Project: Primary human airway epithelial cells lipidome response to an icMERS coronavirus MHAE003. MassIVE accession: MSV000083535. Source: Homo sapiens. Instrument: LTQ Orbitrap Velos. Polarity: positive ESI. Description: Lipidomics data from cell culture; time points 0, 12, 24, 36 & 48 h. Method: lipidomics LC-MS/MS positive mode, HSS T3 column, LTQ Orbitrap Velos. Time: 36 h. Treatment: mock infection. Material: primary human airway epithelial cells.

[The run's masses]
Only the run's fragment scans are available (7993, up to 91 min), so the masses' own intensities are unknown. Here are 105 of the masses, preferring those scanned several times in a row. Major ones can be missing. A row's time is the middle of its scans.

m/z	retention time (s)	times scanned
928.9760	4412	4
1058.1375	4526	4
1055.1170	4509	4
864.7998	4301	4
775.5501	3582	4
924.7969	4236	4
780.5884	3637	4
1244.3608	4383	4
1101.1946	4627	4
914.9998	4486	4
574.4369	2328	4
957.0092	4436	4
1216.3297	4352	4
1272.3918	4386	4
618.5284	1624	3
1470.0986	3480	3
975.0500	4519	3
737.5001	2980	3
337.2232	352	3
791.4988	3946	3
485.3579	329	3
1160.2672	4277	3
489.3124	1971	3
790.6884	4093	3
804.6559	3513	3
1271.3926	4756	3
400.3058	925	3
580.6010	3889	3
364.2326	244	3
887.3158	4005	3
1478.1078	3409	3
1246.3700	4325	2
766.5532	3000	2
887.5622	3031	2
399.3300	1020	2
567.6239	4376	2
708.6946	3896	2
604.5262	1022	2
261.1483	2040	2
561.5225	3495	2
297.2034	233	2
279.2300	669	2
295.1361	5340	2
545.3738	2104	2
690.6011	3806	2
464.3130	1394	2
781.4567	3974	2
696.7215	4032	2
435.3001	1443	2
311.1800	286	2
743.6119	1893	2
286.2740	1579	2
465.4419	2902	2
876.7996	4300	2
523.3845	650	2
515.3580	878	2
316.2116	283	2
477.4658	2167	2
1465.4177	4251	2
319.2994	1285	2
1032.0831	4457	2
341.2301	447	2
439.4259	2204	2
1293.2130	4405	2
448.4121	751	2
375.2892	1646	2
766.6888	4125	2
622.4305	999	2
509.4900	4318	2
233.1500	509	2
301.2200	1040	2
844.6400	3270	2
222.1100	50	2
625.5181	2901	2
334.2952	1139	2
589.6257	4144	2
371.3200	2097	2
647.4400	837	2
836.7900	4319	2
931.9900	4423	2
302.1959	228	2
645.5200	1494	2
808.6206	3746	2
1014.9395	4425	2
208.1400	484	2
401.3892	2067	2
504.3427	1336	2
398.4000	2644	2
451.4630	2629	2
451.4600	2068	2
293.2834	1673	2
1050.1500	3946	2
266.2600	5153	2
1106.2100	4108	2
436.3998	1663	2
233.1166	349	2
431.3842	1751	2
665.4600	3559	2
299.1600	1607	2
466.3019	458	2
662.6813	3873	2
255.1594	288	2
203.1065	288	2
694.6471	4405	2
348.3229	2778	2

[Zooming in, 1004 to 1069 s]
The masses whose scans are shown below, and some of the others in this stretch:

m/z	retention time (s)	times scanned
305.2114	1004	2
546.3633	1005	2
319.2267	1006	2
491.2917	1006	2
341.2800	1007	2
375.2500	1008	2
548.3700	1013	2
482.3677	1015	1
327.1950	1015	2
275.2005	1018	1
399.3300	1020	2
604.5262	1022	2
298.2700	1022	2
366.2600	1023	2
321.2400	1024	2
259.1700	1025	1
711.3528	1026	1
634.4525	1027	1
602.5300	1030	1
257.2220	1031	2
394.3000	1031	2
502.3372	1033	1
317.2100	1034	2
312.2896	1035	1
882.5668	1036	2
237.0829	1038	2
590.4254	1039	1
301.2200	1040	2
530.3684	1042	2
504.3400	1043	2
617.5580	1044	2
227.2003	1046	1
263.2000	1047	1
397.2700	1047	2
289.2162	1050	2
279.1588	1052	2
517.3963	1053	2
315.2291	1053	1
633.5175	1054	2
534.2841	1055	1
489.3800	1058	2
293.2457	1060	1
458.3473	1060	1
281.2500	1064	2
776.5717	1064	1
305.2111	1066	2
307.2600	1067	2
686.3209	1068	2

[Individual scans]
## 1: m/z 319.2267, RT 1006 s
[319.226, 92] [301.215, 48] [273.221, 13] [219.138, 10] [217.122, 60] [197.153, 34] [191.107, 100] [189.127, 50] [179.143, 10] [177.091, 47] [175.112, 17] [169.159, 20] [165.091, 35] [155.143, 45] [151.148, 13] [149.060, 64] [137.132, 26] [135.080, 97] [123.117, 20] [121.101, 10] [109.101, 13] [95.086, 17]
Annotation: Best ion formula, uncertain: C20H31O3+. Estimated probability 0.80.
Annotated peaks:
  95.086 = C7H11+
  109.101 = C8H13+
  121.101 = C9H13+
  123.117 = C9H15+
  135.080 = C9H11O+
  137.132 = C10H17+
  149.060 = C9H9O2+
  151.148 = C11H19+
  155.143 = C10H19O+
  165.091 = C10H13O2+
  169.159 = C11H21O+
  175.112 = C12H15O+
  177.091 = C11H13O2+
  179.143 = C12H19O+
  189.127 = C13H17O+
  191.107 = C12H15O2+
  197.153 = C12H21O2+
  217.122 = C14H17O2+
  219.138 = C14H19O2+
  273.221 = C19H29O+ (loss of CH2O2)
  301.215 = C20H29O2+ (loss of H2O)
  319.226 = C20H31O3+ precursor

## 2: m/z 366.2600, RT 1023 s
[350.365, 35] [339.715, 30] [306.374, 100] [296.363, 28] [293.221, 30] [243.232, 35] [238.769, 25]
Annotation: Best ion formula, uncertain: C21H36NO4+. A better scan would help confirm this. Some main peaks are unassigned, so the spectrum may be mixed.

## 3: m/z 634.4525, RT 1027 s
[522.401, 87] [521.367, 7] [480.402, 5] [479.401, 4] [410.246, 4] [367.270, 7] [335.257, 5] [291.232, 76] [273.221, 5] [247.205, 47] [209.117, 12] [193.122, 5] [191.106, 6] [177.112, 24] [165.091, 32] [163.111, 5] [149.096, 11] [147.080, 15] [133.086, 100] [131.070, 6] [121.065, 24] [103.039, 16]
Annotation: The ion is C33H64NO10+. Estimated probability 1.00. Likely class: Phenol ethers.
Annotated peaks:
  103.039 = C4H7O3+
  121.065 = C8H9O+
  131.070 = C6H11O3+
  133.086 = C6H13O3+
  147.080 = C10H11O+
  149.096 = C10H13O+
  163.111 = C11H15O+
  165.091 = C10H13O2+
  177.112 = C8H17O4+
  191.106 = C12H15O2+
  193.122 = C12H17O2+
  209.117 = C12H17O3+
  247.205 = C17H27O+
  273.221 = C19H29O+
  291.232 = C19H31O2+
  335.257 = C21H35O3+
  367.270 = C18H39O7+
  480.402 = C29H54NO4+
  521.367 = C27H53O9+
  522.401 = C27H56NO8+

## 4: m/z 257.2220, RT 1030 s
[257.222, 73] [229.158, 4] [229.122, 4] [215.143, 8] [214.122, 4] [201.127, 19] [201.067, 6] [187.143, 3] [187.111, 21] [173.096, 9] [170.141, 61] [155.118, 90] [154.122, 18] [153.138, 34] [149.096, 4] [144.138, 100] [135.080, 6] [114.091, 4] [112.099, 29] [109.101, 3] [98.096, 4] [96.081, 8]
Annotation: By mass alone: 153.138 C9H17N2+, 96.081 C6H10N+. Tentative formulas, best first: C14H29N2O2+, score 0.22. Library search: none.

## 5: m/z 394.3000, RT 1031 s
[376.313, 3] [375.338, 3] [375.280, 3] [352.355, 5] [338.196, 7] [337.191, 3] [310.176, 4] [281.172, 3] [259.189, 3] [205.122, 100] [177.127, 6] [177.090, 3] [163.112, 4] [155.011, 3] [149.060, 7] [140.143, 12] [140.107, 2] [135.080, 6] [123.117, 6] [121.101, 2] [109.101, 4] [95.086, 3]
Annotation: By mass alone: 140.143 C9H18N+, 123.117 C9H15+. Formula: undetermined. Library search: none.

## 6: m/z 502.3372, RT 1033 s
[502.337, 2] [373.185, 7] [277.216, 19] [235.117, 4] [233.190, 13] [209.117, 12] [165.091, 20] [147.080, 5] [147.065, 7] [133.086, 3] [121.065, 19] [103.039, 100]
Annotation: Tentatively CC(C)(C)CC(C)(C)c1ccc(OCCOCCOCCOCCOCCOCC(=O)O)cc1 (C26H44O8, [M+NH4]+). Estimated probability 0.68. Likely class: Benzene and substituted derivatives.
Annotated peaks:
  103.039 = C4H7O3+
  121.065 = C8H9O+
  147.065 = C6H11O4+
  147.080 = C10H11O+
  165.091 = C10H13O2+
  209.117 = C12H17O3+
  233.190 = C16H25O+
  235.117 = C10H19O6+
  277.216 = C18H29O2+
  373.185 = C18H29O8+
  502.337 = C26H48NO8+ precursor
Candidates for C26H44O8 [M+NH4]+, with the chance of each:
  CC(C)(C)CC(C)(C)c1ccc(OCCOCCOCCOCCOCCOCC(=O)O)cc1, p=68%
  CCCCCC(C)(C)c1ccc(OCCOCCOCCOCCOCCOCC(=O)O)cc1, p=5%
  CCCCCCCCc1ccc(OCCOCCOCCOCCOCCOCC(=O)O)cc1, p=4%
  other, p=23%

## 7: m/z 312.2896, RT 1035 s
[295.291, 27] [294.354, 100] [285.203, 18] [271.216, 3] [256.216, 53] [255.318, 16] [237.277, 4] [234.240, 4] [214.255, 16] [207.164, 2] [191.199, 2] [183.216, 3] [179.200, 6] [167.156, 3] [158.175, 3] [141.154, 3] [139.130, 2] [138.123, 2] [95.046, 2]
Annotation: Best ion formula, uncertain: C19H38NO2+. A better scan would help confirm this. Some main peaks are unassigned, so the spectrum may be mixed.

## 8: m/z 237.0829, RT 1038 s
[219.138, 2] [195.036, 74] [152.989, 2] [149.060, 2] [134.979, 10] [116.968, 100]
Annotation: Reads as inorganic or metal-containing ion. Estimated probability 0.93.

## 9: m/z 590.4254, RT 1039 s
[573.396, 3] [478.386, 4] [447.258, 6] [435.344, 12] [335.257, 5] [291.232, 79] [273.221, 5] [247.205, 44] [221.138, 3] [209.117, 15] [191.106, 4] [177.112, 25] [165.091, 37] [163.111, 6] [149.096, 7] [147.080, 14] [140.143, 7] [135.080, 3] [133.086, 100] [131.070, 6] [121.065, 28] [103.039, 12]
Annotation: [M+NH4]+ of C31H56O9; a weak lead is CCCCCCCCCc1ccc(OCCOCCOCCOCCOCCOCCOCCOCCO)cc1 or something close to it. Estimated probability 0.51.
Annotated peaks:
  103.039 = C4H7O3+
  121.065 = C8H9O+
  131.070 = C6H11O3+
  147.080 = C10H11O+
  149.096 = C10H13O+
  163.111 = C11H15O+
  165.091 = C10H13O2+
  209.117 = C12H17O3+
  247.205 = C17H27O+
  273.221 = C19H29O+
  291.232 = C19H31O2+
  447.258 = C22H39O9+
Candidates for C31H56O9 [M+NH4]+, with the chance of each:
  CCCCCCCCCc1ccc(OCCOCCOCCOCCOCCOCCOCCOCCO)cc1, p=26%
  CCCCCCC(C)(C)c1ccc(OCCOCCOCCOCCOCCOCCOCCOCCO)cc1, p=11%
  other, p=63%

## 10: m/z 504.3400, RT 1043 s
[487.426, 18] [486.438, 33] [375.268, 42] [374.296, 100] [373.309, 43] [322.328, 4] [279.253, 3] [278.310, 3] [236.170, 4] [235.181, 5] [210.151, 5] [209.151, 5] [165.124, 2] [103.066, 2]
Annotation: Tentative formulas, best first: C24H52NNaO6P+, score 0.09. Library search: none.

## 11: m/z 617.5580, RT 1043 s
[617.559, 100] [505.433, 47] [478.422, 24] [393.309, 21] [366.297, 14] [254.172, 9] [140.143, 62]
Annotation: Reads as inorganic or metal-containing ion. A better scan would help confirm this. Estimated probability 0.78.

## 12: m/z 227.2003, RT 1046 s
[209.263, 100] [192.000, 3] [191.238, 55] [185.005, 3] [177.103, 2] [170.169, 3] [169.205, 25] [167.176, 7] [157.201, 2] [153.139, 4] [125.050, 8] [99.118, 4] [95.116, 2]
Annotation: Best ion formula, uncertain: C14H27O2+. A better scan would help confirm this. Some main peaks are unassigned, so the spectrum may be mixed.

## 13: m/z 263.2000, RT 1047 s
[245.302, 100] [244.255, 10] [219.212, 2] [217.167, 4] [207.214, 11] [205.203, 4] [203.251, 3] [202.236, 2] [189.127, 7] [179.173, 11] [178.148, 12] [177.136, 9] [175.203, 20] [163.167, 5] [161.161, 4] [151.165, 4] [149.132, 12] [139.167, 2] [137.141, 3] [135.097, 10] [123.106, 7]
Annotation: Best ion formula, uncertain: C17H27O2+. A better scan would help confirm this.

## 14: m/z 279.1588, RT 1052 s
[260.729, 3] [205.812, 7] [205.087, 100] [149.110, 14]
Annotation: C16H23O4+; most likely C16H22O4 as [M+H]+. No structure assigned. Estimated probability 0.75.
Annotated peaks:
  205.087 = C12H13O3+ (loss of C4H10O)

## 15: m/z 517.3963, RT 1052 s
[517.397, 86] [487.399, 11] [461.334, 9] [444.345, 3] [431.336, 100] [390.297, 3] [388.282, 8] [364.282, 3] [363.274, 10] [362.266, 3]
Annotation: Tentative formulas, best first: C31H53N2O4+, score 0.50; C26H53N4O6+, score 0.18. If right, neutral C31H52N2O4, [M+H]+. Assuming C31H53N2O4+: assigned ions: 461.334 C27H45N2O4+, 388.282 C24H38NO3+. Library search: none.

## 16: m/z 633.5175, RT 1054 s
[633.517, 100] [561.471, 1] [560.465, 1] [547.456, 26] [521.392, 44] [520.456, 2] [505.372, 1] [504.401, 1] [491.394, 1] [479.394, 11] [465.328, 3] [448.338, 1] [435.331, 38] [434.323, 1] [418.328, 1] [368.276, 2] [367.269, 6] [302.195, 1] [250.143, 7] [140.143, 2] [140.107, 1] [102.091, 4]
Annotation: Reads as inorganic or metal-containing ion. A better scan would help confirm this. Estimated probability 0.78.

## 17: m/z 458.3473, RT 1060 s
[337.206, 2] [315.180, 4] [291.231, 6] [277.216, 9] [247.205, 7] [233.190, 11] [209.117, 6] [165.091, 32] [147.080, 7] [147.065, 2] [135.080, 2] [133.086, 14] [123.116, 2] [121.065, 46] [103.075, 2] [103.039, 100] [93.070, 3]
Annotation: [M+NH4]+ of C25H44O6; a weak lead is CCCCCCC(C)(C)c1ccc(OCCOCCOCCOCCOCCO)cc1 or something close to it. Estimated probability 0.50. Likely class: Benzene and substituted derivatives.
Annotated peaks:
  103.039 = C4H7O3+
  121.065 = C8H9O+
  147.080 = C10H11O+
  165.091 = C10H13O2+
  209.117 = C12H17O3+
  233.190 = C16H25O+
  247.205 = C17H27O+
Candidates for C25H44O6 [M+NH4]+, with the chance of each:
  CCCCCCC(C)(C)c1ccc(OCCOCCOCCOCCOCCO)cc1, p=39%
  CCCCCCCCCc1ccc(OCCOCCOCCOCCOCCO)cc1, p=16%
  other, p=45%

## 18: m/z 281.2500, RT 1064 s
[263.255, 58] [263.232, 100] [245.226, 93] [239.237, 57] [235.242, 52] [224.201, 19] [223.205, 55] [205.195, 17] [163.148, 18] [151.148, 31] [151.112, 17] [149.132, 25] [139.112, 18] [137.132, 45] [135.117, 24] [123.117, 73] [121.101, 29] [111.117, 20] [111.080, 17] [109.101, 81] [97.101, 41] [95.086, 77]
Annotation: Formula: undetermined. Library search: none.

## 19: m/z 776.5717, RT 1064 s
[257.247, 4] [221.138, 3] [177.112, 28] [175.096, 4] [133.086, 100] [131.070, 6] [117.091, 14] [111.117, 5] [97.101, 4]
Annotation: [M+NH4]+ of C38H78O14; a weak lead is CCCCCCCCCCCCOCCOCCOCCOCCOCCOCCOCCOCCOCCOCCOCCOCCOCCO or something close to it. Estimated probability 0.57.
Annotated peaks:
  97.101 = C7H13+
  111.117 = C8H15+
  117.091 = C6H13O2+
  131.070 = C6H11O3+
  133.086 = C6H13O3+
  175.096 = C8H15O4+
  177.112 = C8H17O4+

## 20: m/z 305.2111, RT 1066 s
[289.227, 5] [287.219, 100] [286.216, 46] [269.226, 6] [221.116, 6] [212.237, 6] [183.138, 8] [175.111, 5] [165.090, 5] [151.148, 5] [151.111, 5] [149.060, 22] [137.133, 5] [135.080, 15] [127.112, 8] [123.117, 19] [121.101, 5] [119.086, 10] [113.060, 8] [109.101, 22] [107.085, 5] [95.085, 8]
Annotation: By mass alone: 137.133 C10H17+, 123.117 C9H15+, 121.101 C9H13+, 119.086 C9H11+, 109.101 C8H13+, 95.085 C7H11+. Formula: undetermined. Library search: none.

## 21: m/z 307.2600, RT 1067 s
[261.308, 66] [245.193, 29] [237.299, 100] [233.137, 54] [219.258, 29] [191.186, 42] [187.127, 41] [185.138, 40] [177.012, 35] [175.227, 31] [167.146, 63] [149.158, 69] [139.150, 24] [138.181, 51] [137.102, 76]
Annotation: The ion is C20H35O2+. A better scan would help confirm this. Some main peaks are unassigned, so the spectrum may be mixed.

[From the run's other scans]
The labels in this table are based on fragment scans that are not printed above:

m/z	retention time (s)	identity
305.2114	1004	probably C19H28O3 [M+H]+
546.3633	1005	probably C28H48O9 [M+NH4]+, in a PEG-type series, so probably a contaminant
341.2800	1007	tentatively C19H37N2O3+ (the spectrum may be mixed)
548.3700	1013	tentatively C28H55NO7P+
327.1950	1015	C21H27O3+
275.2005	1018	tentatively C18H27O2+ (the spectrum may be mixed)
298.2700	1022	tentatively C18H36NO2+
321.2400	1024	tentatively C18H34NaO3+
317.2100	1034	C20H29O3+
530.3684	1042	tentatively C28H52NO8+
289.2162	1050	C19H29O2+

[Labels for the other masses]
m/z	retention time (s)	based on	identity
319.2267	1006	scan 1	tentatively C20H31O3+
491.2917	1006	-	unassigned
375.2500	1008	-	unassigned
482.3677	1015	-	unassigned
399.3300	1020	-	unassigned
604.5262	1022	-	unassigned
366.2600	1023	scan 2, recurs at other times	tentatively C21H36NO4+ (the spectrum may be mixed) (perhaps background, or a peak's tail)
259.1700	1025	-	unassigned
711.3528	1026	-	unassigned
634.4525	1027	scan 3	C33H64NO10+
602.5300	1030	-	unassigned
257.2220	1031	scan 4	unassigned
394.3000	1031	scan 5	unassigned
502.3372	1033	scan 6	tentatively CC(C)(C)CC(C)(C)c1ccc(OCCOCCOCCOCCOCCOCC(=O)O)cc1, C26H44O8 [M+NH4]+, usually a lab contaminant
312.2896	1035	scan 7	tentatively C19H38NO2+ (the spectrum may be mixed)
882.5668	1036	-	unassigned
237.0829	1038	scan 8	probably an inorganic or metal-containing ion
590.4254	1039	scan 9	tentatively CCCCCCCCCc1ccc(OCCOCCOCCOCCOCCOCCOCCOCCO)cc1 or an isomer, C31H56O9 [M+NH4]+, usually a lab contaminant
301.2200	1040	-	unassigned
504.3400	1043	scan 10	unassigned
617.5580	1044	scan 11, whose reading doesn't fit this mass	unassigned
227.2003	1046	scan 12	tentatively C14H27O2+ (the spectrum may be mixed)
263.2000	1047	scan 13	tentatively C17H27O2+
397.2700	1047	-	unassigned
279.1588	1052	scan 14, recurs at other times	probably C16H22O4 [M+H]+ (perhaps background, or a peak's tail)
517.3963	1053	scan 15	unassigned
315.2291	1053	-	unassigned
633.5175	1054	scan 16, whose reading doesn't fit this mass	unassigned
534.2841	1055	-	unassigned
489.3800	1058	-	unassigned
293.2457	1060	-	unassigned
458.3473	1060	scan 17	tentatively CCCCCCC(C)(C)c1ccc(OCCOCCOCCOCCOCCO)cc1 or an isomer, C25H44O6 [M+NH4]+, usually a lab contaminant
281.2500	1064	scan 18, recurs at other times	unassigned (perhaps background, or a peak's tail)
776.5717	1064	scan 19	tentatively CCCCCCCCCCCCOCCOCCOCCOCCOCCOCCOCCOCCOCCOCCOCCOCCOCCO or an isomer, C38H78O14 [M+NH4]+, usually a lab contaminant
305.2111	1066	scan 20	unassigned
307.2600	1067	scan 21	probably C20H35O2+ (the spectrum may be mixed)
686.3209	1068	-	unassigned